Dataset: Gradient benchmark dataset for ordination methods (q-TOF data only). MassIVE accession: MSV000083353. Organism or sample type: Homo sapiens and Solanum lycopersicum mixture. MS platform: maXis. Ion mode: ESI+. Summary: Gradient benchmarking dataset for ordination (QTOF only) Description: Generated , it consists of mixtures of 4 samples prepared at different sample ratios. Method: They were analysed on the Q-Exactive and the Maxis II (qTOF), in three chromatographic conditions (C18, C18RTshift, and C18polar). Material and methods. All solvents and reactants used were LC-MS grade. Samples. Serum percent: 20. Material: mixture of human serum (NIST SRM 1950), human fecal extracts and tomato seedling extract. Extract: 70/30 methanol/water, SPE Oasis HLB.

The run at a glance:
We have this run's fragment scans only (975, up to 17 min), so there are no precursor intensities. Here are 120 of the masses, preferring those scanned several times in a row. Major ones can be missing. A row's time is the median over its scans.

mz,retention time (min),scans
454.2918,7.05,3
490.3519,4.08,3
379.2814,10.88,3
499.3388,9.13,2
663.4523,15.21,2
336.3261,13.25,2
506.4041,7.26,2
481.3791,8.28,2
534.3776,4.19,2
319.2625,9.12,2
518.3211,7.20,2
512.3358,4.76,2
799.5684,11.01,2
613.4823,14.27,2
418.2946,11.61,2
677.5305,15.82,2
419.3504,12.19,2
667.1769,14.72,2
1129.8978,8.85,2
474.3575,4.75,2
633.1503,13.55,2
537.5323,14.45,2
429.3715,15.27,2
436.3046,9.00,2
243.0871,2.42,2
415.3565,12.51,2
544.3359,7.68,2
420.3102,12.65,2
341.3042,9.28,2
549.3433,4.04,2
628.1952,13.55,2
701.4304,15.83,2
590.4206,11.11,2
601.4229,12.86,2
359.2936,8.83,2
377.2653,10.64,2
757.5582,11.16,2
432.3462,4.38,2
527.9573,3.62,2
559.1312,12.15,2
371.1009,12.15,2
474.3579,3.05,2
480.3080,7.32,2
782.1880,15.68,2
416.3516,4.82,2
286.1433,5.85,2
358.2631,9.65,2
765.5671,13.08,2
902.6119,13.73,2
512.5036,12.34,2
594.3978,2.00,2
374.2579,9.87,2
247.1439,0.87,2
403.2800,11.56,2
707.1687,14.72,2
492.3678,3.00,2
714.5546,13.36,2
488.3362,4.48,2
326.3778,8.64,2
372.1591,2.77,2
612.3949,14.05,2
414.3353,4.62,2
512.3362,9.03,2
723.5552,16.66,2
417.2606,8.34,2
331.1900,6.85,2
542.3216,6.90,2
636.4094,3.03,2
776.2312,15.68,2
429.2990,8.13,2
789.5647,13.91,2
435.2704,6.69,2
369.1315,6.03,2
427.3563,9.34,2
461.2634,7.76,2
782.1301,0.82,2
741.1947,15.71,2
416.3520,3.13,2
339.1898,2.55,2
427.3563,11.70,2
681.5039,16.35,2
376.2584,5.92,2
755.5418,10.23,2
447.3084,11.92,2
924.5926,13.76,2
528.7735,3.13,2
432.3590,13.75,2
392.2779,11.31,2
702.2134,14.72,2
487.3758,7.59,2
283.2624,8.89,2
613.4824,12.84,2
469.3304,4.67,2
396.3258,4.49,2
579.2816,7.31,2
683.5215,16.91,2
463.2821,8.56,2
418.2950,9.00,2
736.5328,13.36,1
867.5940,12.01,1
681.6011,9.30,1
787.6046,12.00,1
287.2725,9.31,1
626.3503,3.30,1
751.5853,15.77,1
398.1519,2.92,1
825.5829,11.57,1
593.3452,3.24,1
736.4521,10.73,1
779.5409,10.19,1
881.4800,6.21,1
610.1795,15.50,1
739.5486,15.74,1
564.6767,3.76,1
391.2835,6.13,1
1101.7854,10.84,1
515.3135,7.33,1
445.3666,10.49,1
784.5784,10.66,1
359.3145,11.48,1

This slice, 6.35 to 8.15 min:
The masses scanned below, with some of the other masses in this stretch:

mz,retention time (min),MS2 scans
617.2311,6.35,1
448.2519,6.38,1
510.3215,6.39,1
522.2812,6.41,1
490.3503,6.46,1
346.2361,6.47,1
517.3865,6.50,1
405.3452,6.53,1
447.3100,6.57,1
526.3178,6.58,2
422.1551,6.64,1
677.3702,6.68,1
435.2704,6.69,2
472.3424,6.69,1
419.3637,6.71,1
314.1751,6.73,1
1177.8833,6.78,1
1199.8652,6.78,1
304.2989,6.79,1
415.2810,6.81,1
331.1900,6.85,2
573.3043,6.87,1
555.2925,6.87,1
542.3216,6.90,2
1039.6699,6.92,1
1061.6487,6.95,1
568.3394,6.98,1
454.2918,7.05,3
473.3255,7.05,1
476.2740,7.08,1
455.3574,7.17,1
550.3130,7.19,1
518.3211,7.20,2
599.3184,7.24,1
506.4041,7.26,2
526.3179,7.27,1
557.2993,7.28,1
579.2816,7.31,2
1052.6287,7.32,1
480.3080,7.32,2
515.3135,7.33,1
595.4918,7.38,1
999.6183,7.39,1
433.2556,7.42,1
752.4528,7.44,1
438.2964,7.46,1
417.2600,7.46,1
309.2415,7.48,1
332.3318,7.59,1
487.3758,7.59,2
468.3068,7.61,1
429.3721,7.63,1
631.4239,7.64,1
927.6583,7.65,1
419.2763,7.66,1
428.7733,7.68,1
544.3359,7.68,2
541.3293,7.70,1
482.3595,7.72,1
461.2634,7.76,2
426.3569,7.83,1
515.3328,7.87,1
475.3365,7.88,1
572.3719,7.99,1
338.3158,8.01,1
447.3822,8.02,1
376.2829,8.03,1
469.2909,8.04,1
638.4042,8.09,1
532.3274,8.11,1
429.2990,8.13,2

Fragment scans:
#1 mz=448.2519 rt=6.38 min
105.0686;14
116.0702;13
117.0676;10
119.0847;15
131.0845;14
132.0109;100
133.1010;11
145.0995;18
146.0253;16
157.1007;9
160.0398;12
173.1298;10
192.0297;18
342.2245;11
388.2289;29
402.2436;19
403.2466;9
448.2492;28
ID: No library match. No formula scored well. Neutral losses: C2H4O2 to 388.2289. Low-mass fragments fit 157.1007 C12H13+, 133.1010 C10H13+, 131.0845 C10H11+, 119.0847 C9H11+, 116.0702 C5H10NO2+.

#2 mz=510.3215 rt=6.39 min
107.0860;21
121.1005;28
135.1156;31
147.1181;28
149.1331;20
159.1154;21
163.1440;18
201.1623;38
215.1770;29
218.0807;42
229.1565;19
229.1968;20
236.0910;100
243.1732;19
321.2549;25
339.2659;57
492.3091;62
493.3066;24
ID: Tentative composition C31H44NO5+. (p = 0.70).
Chance of each structure for C31H45NO6 [M+H-H2O]+:
- 20% CC(CCC(=O)Nc1ccc(O)c(C(=O)O)c1)C1CCC2C3CCC4CC(O)CCC4(C)C3CC(O)C12C (in silico)
- 80% not listed
Peak assignments:
- 107.0860 = C8H11+
- 121.1005 = C9H13+
- 135.1156 = C10H15+
- 201.1623 = C15H21+
- 218.0807 = C12H12NO3+
- 236.0910 = C12H14NO4+
- 243.1732 = C17H23O+
- 339.2659 = C24H35O+
- 492.3091 = C31H42NO4+ loss of H2O

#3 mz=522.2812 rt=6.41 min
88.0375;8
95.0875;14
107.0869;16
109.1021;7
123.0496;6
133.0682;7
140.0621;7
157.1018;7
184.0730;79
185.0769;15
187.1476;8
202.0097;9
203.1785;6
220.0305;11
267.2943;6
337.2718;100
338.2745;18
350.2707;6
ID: Tentatively the lipid LPS 18:2 (C24H44NO9P, [M+H]+). (p = 0.61).
Peak assignments:
- 157.1018 = C12H13+
- 184.0730 = C5H15NO4P+
- 187.1476 = C14H19+
- 202.0097 = C3H9NO7P+
- 203.1785 = C15H23+
- 337.2718 = C21H37O3+

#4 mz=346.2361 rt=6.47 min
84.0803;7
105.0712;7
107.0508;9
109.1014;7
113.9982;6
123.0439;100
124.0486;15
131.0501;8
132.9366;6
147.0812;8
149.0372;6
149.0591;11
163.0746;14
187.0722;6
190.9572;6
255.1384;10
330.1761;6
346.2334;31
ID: Composition C21H32NO3+; not identified further. A better scan would help confirm this. (p = 0.91).
Peak assignments:
- 84.0803 = C5H10N+
- 109.1014 = C8H13+
- 123.0439 = C7H7O2+
- 149.0591 = C9H9O2+
- 163.0746 = C10H11O2+
- 346.2334 = C21H32NO3+ precursor

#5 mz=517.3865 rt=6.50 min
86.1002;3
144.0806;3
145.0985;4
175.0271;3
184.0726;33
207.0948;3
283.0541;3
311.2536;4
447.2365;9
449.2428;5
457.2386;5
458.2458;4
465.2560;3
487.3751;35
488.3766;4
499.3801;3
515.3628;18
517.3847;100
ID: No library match. No formula scored well. Neutral losses: CH2O to 487.3751. Low-mass fragments fit 144.0806 C10H10N+.

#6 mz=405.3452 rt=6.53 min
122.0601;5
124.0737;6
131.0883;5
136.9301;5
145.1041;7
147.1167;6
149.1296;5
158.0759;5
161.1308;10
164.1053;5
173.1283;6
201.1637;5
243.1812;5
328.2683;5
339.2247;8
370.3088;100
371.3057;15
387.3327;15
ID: Composition C25H45N2O2+; not identified further. A better scan would help confirm this. (p = 0.92).
Chance of each structure for C25H41NO2 [M+NH4]+:
- 7% CCC1C(O)C2C3CCC(C(C)CC#N)C3(C)CCC2C2(C)CCC(O)CC12
- 5% CNC(=O)CCC(C)C1CCC2C3CC=C4CC(O)CCC4(C)C3CCC12C
- 88% not listed
Peak assignments:
- 122.0601 = C7H8NO+
- 147.1167 = C11H15+
- 173.1283 = C8H17N2O2+
- 201.1637 = C15H21+
- 370.3088 = C25H40NO+ loss of H2O + NH3
- 371.3057 = C24H39N2O+

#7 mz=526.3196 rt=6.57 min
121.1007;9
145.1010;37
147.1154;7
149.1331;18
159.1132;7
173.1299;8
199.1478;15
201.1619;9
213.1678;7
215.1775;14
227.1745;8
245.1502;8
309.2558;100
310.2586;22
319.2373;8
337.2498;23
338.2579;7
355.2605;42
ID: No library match. No formula scored well. Low-mass fragments fit 149.1331 C11H17+, 145.1010 C11H13+, 121.1007 C9H13+.

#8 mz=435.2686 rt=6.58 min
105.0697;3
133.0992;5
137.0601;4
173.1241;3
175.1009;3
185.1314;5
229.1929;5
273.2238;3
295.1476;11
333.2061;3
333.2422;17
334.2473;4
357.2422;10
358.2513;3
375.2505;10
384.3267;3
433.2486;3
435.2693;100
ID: Tentative composition C23H40NaO6+. A better scan would help confirm this. (p = 0.75).
Peak assignments:
- 105.0697 = C8H9+
- 137.0601 = C8H9O2+
- 185.1314 = C14H17+
- 333.2061 = C20H29O4+
- 333.2422 = C21H33O3+
- 357.2422 = C23H33O3+
- 358.2513 = C23H34O3+•
- 375.2505 = C21H36NaO4+ loss of C2H4O2
- 435.2693 = C23H40NaO6+ precursor

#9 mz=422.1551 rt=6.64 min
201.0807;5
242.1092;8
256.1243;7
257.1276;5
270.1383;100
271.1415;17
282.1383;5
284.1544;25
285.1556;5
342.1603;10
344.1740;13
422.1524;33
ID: [M+H]+ of C20H24FN3O4S; a weak lead is CC(C)c1nc(N(C)S(C)(=O)=O)nc(-c2ccc(F)cc2)c1C=CC1OCCO1 or something close to it. (p = 0.52).
Peak assignments:
- 201.0807 = C12H10FN2+
- 242.1092 = C14H13FN3+
- 256.1243 = C15H15FN3+
- 270.1383 = C16H17FN3+
- 282.1383 = C17H17FN3+
- 284.1544 = C17H19FN3+
- 342.1603 = C19H21FN3O2+ loss of CH4O2S
- 344.1740 = C19H24N2O4+•
- 422.1524 = C20H25FN3O4S+ precursor

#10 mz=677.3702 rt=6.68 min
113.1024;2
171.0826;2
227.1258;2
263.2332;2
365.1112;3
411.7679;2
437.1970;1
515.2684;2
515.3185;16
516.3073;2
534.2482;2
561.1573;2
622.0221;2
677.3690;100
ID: Tentative composition C31H58NaO14+. A better scan would help confirm this. (p = 0.73).
Peak assignments:
- 227.1258 = C10H20NaO4+
- 263.2332 = C16H32NaO+
- 437.1970 = C17H34NaO11+
- 515.2684 = C22H43O13+
- 515.3185 = C25H48NaO9+
- 677.3690 = C31H58NaO14+ precursor

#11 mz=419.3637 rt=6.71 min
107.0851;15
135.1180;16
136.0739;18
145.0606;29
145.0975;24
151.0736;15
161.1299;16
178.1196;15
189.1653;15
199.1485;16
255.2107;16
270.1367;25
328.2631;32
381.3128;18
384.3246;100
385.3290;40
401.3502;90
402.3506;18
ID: Tentative composition C26H47N2O2+.

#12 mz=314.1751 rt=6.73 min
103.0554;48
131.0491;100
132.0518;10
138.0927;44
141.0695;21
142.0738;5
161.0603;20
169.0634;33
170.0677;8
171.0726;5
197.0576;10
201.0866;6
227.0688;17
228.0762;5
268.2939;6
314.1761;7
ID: Composition C19H24NO3+; not identified further. (p = 0.96). Likely class: Benzodioxoles. A better scan would help confirm this.
Peak assignments:
- 131.0491 = C9H7O+
- 141.0695 = C11H9+
- 169.0634 = C12H9O+
- 227.0688 = C14H11O3+ loss of C5H13N
- 314.1761 = C19H24NO3+ precursor

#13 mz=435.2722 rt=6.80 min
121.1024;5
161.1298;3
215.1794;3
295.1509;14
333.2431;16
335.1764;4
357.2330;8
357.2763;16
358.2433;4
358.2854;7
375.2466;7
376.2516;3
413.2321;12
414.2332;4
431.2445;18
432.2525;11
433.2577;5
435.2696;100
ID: Tentative composition C23H40NaO6+. A better scan would help confirm this.

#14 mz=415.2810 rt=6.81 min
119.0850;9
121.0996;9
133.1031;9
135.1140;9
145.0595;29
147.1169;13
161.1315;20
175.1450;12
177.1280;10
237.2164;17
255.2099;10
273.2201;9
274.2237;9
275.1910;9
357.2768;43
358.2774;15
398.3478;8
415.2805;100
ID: [M+Na]+ of C24H40O4; a weak lead is Hyodeoxycholic acid, CC(CCC(=O)O)C1CCC2C3CC(O)C4CC(O)CCC4(C)C3CCC12C or something close to it.

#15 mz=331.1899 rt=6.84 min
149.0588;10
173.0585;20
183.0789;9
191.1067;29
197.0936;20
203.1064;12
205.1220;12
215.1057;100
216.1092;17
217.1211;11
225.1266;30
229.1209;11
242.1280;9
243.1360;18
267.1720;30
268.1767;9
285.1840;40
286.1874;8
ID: Tentatively Carnosol, CC(C)c1cc2c(c(O)c1O)C13CCCC(C)(C)C1CC2OC3=O (C20H26O4, [M+H]+). (p = 0.64). Likely class: Prenol lipids.
Chance of each structure for C20H26O4 [M+H]+:
- 64% Carnosol, CC(C)c1cc2c(c(O)c1O)C13CCCC(C)(C)C1CC2OC3=O
- 5% CC(C)c1cc2c(c(O)c1O)C1C3CCC(C)(C)C1CC2OC3=O
- 4% CC(C)c1cc(O)c2c(c1O)C1CC3C(C)(C)CCCC23C(=O)O1
- 3% CC(C)C1=CC(=O)C2=C(CCC3C(C)(C)CCCC23C(=O)O)C1=O
- 24% not listed
Peak assignments:
- 149.0588 = C9H9O2+
- 173.0585 = C11H9O2+
- 183.0789 = C13H11O+
- 191.1067 = C12H15O2+
- 203.1064 = C13H15O2+
- 205.1220 = C13H17O2+
- 215.1057 = C14H15O2+
- 217.1211 = C14H17O2+
- 225.1266 = C16H17O+
- 229.1209 = C15H17O2+
- 243.1360 = C16H19O2+ loss of C4H8O2
- 285.1840 = C19H25O2+ loss of CH2O2

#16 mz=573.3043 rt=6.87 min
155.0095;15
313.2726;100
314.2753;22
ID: Probably LPI 16:0, C25H49O12P, as [M+H]+. (p = 0.90).
Peak assignments:
- 155.0095 = C3H8O5P+
- 313.2726 = C19H37O3+

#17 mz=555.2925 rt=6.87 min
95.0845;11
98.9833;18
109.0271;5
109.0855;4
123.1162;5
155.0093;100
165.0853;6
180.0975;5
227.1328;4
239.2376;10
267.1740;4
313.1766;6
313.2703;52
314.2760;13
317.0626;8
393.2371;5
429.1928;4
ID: Appears at about the same time as scan 16, and the two masses fit one molecule, C25H49O12P, as [M+H]+ there and [M+H-H2O]+ here. Tentatively the lipid LPI 16:0 (C25H49O12P, [M+H-H2O]+). (p = 0.52).
Peak assignments:
- 95.0845 = C7H11+
- 98.9833 = H4O4P+
- 123.1162 = C9H15+
- 155.0093 = C3H8O5P+
- 239.2376 = C16H31O+
- 267.1740 = C19H23O+
- 313.1766 = C13H30O6P+
- 317.0626 = C9H18O10P+
- 393.2371 = C19H38O6P+

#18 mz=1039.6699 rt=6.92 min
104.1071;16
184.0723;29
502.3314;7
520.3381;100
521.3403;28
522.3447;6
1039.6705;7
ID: Tentative composition C52H101N2O14P2+. Some main peaks are unassigned, so the spectrum may be mixed.

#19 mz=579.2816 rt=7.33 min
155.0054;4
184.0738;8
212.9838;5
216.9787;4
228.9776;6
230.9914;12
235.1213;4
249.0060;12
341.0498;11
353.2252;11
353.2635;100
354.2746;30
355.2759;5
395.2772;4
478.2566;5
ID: Tentatively the lipid SQMG 16:0 (C25H48O11S, [M+Na]+). (p = 0.58).
Peak assignments:
- 216.9787 = C7H5O6S+
- 249.0060 = C8H9O7S+
- 341.0498 = C9H18NaO10S+
- 353.2635 = C19H38NaO4+

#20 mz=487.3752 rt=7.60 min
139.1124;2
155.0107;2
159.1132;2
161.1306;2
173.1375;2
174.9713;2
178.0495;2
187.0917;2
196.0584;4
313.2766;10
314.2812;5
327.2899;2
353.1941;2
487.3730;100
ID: Tentative composition C29H52NaO4+. This ion alone may not settle the call.

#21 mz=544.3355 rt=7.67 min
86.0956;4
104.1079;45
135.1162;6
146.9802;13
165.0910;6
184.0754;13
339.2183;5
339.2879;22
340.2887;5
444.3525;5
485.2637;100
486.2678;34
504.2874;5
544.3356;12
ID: Likely formula C26H52NO7P ([M+Na]+, ion C26H52NNaO7P+). (p = 0.95).
Peak assignments:
- 86.0956 = C5H12N+
- 135.1162 = C10H15+
- 165.0910 = C10H13O2+
- 184.0754 = C12H10NO+
- 485.2637 = C23H43NaO7P+ loss of C3H9N
- 544.3356 = C26H52NNaO7P+ precursor

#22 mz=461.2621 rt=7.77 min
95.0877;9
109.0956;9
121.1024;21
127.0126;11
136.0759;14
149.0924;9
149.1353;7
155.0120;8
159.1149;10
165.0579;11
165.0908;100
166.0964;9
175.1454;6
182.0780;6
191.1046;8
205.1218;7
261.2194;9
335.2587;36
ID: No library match. No formula scored well. Low-mass fragments fit 136.0759 C8H10NO+.

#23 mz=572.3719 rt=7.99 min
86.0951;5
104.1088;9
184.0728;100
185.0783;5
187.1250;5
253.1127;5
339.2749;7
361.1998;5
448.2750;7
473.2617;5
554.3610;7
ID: Tentatively the lipid LPC 22:4 (C30H54NO7P, [M+H]+). (p = 0.50).
Peak assignments:
- 184.0728 = C5H15NO4P+
- 554.3610 = C30H53NO6P+ loss of H2O

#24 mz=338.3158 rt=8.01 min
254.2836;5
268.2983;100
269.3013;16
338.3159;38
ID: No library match. Candidate ion formulas, none certain: C20H40N3O+ 0.58. If right, neutral C20H39N3O, [M+H]+. If C20H40N3O+: assigned ions: 268.2983 C18H38N+, 254.2836 C17H36N+.

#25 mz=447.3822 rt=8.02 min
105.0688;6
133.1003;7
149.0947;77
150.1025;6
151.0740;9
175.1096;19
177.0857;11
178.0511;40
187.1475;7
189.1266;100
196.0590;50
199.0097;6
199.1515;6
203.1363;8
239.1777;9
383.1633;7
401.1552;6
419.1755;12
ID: Tentative composition C29H51O3+. A better scan would help confirm this.

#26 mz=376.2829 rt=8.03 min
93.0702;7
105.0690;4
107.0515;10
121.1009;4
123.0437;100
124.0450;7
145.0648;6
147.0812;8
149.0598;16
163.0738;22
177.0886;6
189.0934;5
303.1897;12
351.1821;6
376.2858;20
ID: Composition C23H38NO3+; not identified further. A better scan would help confirm this. (p = 0.95).
Peak assignments:
- 93.0702 = C7H9+
- 105.0690 = C8H9+
- 121.1009 = C9H13+
- 123.0437 = C7H7O2+
- 145.0648 = C10H9O+
- 149.0598 = C9H9O2+
- 376.2858 = C23H38NO3+ precursor

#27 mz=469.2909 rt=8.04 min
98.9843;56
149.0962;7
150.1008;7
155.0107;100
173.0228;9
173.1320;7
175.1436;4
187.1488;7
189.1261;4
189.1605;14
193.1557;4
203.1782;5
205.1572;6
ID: Probably LPG O-16:1, C22H45O8P, as [M+H]+. (p = 0.70).
Peak assignments:
- 98.9843 = H4O4P+
- 149.0962 = C10H13O+
- 155.0107 = C3H8O5P+
- 173.1320 = C13H17+
- 187.1488 = C14H19+
- 189.1261 = C13H17O+
- 203.1782 = C15H23+
- 205.1572 = C14H21O+

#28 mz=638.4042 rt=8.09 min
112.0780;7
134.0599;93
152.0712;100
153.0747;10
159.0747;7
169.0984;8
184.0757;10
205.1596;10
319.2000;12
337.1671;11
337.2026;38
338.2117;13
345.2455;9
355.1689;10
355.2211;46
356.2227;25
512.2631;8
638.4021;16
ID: Tentative composition C38H56NO7+. (p = 0.59).
Chance of each structure for C38H55NO7 [M+H]+:
- 8% CNc1ccccc1C(=O)OC1CC2(C)C(O)CC3(C)C(C(=O)CC4C5(C)CCC(O)C(C)(CO)C5CCC43C)C2CC1(C)C=O
- 8% CNc1ccccc1C(=O)OC1CC2(C)C(O)CC3(C)C4(C)CCC5C(C)(CO)C(O)CCC5(C)C4CC4OC43C2CC1(C)C=O
- 84% not listed
Peak assignments:
- 134.0599 = C8H8NO+
- 152.0712 = C8H10NO2+
- 184.0757 = C12H10NO+
- 337.1671 = C21H23NO3+•
- 337.2026 = C22H27NO2+•
- 338.2117 = C22H28NO2+
- 356.2227 = C22H30NO3+
- 512.2631 = C29H38NO7+
- 638.4021 = C38H56NO7+ precursor

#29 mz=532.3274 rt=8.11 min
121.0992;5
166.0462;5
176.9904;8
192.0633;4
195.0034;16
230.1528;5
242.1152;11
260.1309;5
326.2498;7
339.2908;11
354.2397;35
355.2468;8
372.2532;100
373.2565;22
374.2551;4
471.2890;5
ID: Tentative composition C28H47NNaO7+. A better scan would help confirm this. (p = 0.62).
Peak assignments:
- 166.0462 = C6H9NNaO3+
- 192.0633 = C8H11NNaO3+
- 230.1528 = C15H20NO+
- 242.1152 = C13H17NNaO2+
- 354.2397 = C21H33NNaO2+
- 372.2532 = C23H34NO3+

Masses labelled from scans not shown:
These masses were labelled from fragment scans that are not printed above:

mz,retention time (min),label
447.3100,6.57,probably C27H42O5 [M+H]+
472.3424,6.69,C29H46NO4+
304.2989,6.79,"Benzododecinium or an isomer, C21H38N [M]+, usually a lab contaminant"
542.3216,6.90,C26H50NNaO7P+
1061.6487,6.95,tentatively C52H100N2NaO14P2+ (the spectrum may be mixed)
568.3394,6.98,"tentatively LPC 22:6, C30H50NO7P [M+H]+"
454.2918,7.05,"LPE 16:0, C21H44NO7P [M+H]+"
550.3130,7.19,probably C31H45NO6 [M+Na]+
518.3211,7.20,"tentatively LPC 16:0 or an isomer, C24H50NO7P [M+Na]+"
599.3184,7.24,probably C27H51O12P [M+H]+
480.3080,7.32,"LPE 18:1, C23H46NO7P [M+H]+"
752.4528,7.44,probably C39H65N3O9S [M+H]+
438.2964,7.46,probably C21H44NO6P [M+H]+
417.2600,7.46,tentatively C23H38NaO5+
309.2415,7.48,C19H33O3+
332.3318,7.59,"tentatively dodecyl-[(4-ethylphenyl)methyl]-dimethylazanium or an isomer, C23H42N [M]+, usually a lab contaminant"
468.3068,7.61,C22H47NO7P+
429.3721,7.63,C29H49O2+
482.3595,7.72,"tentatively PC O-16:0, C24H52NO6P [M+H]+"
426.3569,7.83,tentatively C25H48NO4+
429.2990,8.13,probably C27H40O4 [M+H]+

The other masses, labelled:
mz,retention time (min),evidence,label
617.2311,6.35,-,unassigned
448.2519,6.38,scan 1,unassigned
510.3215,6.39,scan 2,tentatively C31H44NO5+
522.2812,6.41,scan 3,"tentatively LPS 18:2, C24H44NO9P [M+H]+"
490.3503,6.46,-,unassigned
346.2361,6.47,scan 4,probably C21H32NO3+
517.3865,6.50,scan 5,unassigned
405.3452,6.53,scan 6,probably C25H45N2O2+
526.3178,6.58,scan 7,unassigned
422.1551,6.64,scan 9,"tentatively CC(C)c1nc(N(C)S(C)(=O)=O)nc(-c2ccc(F)cc2)c1C=CC1OCCO1 or an isomer, C20H24FN3O4S [M+H]+"
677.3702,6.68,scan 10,tentatively C31H58NaO14+
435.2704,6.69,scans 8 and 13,tentatively C23H40NaO6+
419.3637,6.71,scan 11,tentatively C26H47N2O2+
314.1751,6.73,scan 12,probably C19H24NO3+
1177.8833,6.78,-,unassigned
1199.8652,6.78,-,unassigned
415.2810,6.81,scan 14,"tentatively Hyodeoxycholic acid or an isomer, C24H40O4 [M+Na]+"
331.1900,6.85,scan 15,"tentatively Carnosol, C20H26O4 [M+H]+"
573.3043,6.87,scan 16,"likely LPI 16:0, C25H49O12P [M+H]+"
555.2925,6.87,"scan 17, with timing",probably [M+H-H2O]+ of the molecule that gives 573.3043 (likely LPI 16:0)
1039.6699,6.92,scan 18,tentatively C52H101N2O14P2+ (the spectrum may be mixed)
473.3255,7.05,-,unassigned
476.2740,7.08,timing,probably [M+Na]+ of the molecule that gives 454.2918 (LPE 16:0)
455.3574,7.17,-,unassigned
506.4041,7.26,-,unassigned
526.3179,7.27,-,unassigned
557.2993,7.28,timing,probably [M+H]+ of the molecule that gives 579.2816 (tentatively SQMG 16:0)
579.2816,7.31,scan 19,"tentatively SQMG 16:0, C25H48O11S [M+Na]+"
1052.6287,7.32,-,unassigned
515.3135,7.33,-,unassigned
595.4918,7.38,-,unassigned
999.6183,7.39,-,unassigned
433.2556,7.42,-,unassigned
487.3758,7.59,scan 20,tentatively C29H52NaO4+
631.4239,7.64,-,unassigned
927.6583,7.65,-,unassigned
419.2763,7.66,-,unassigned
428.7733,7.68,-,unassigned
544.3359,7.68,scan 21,probably C26H52NO7P [M+Na]+
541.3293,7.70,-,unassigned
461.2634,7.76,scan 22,unassigned
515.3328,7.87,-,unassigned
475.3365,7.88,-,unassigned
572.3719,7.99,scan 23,"tentatively LPC 22:4, C30H54NO7P [M+H]+"
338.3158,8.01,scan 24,unassigned
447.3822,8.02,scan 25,tentatively C29H51O3+
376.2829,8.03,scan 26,probably C23H38NO3+
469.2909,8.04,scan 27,"likely LPG O-16:1, C22H45O8P [M+H]+"
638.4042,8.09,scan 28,tentatively C38H56NO7+
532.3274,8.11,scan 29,tentatively C28H47NNaO7+

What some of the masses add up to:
- At 6.87 min, 2 masses probably come from one molecule, likely LPI 16:0 (C25H49O12P): 573.3043 [M+H]+ and 555.2925 [M+H-H2O]+.
- At 7.05 min, 2 masses probably come from one molecule, LPE 16:0 (C21H44NO7P): 454.2918 [M+H]+ and 476.2740 [M+Na]+.
- At 7.31 min, 2 masses probably come from one molecule, tentatively SQMG 16:0 (C25H48O11S): 579.2816 [M+Na]+ and 557.2993 [M+H]+.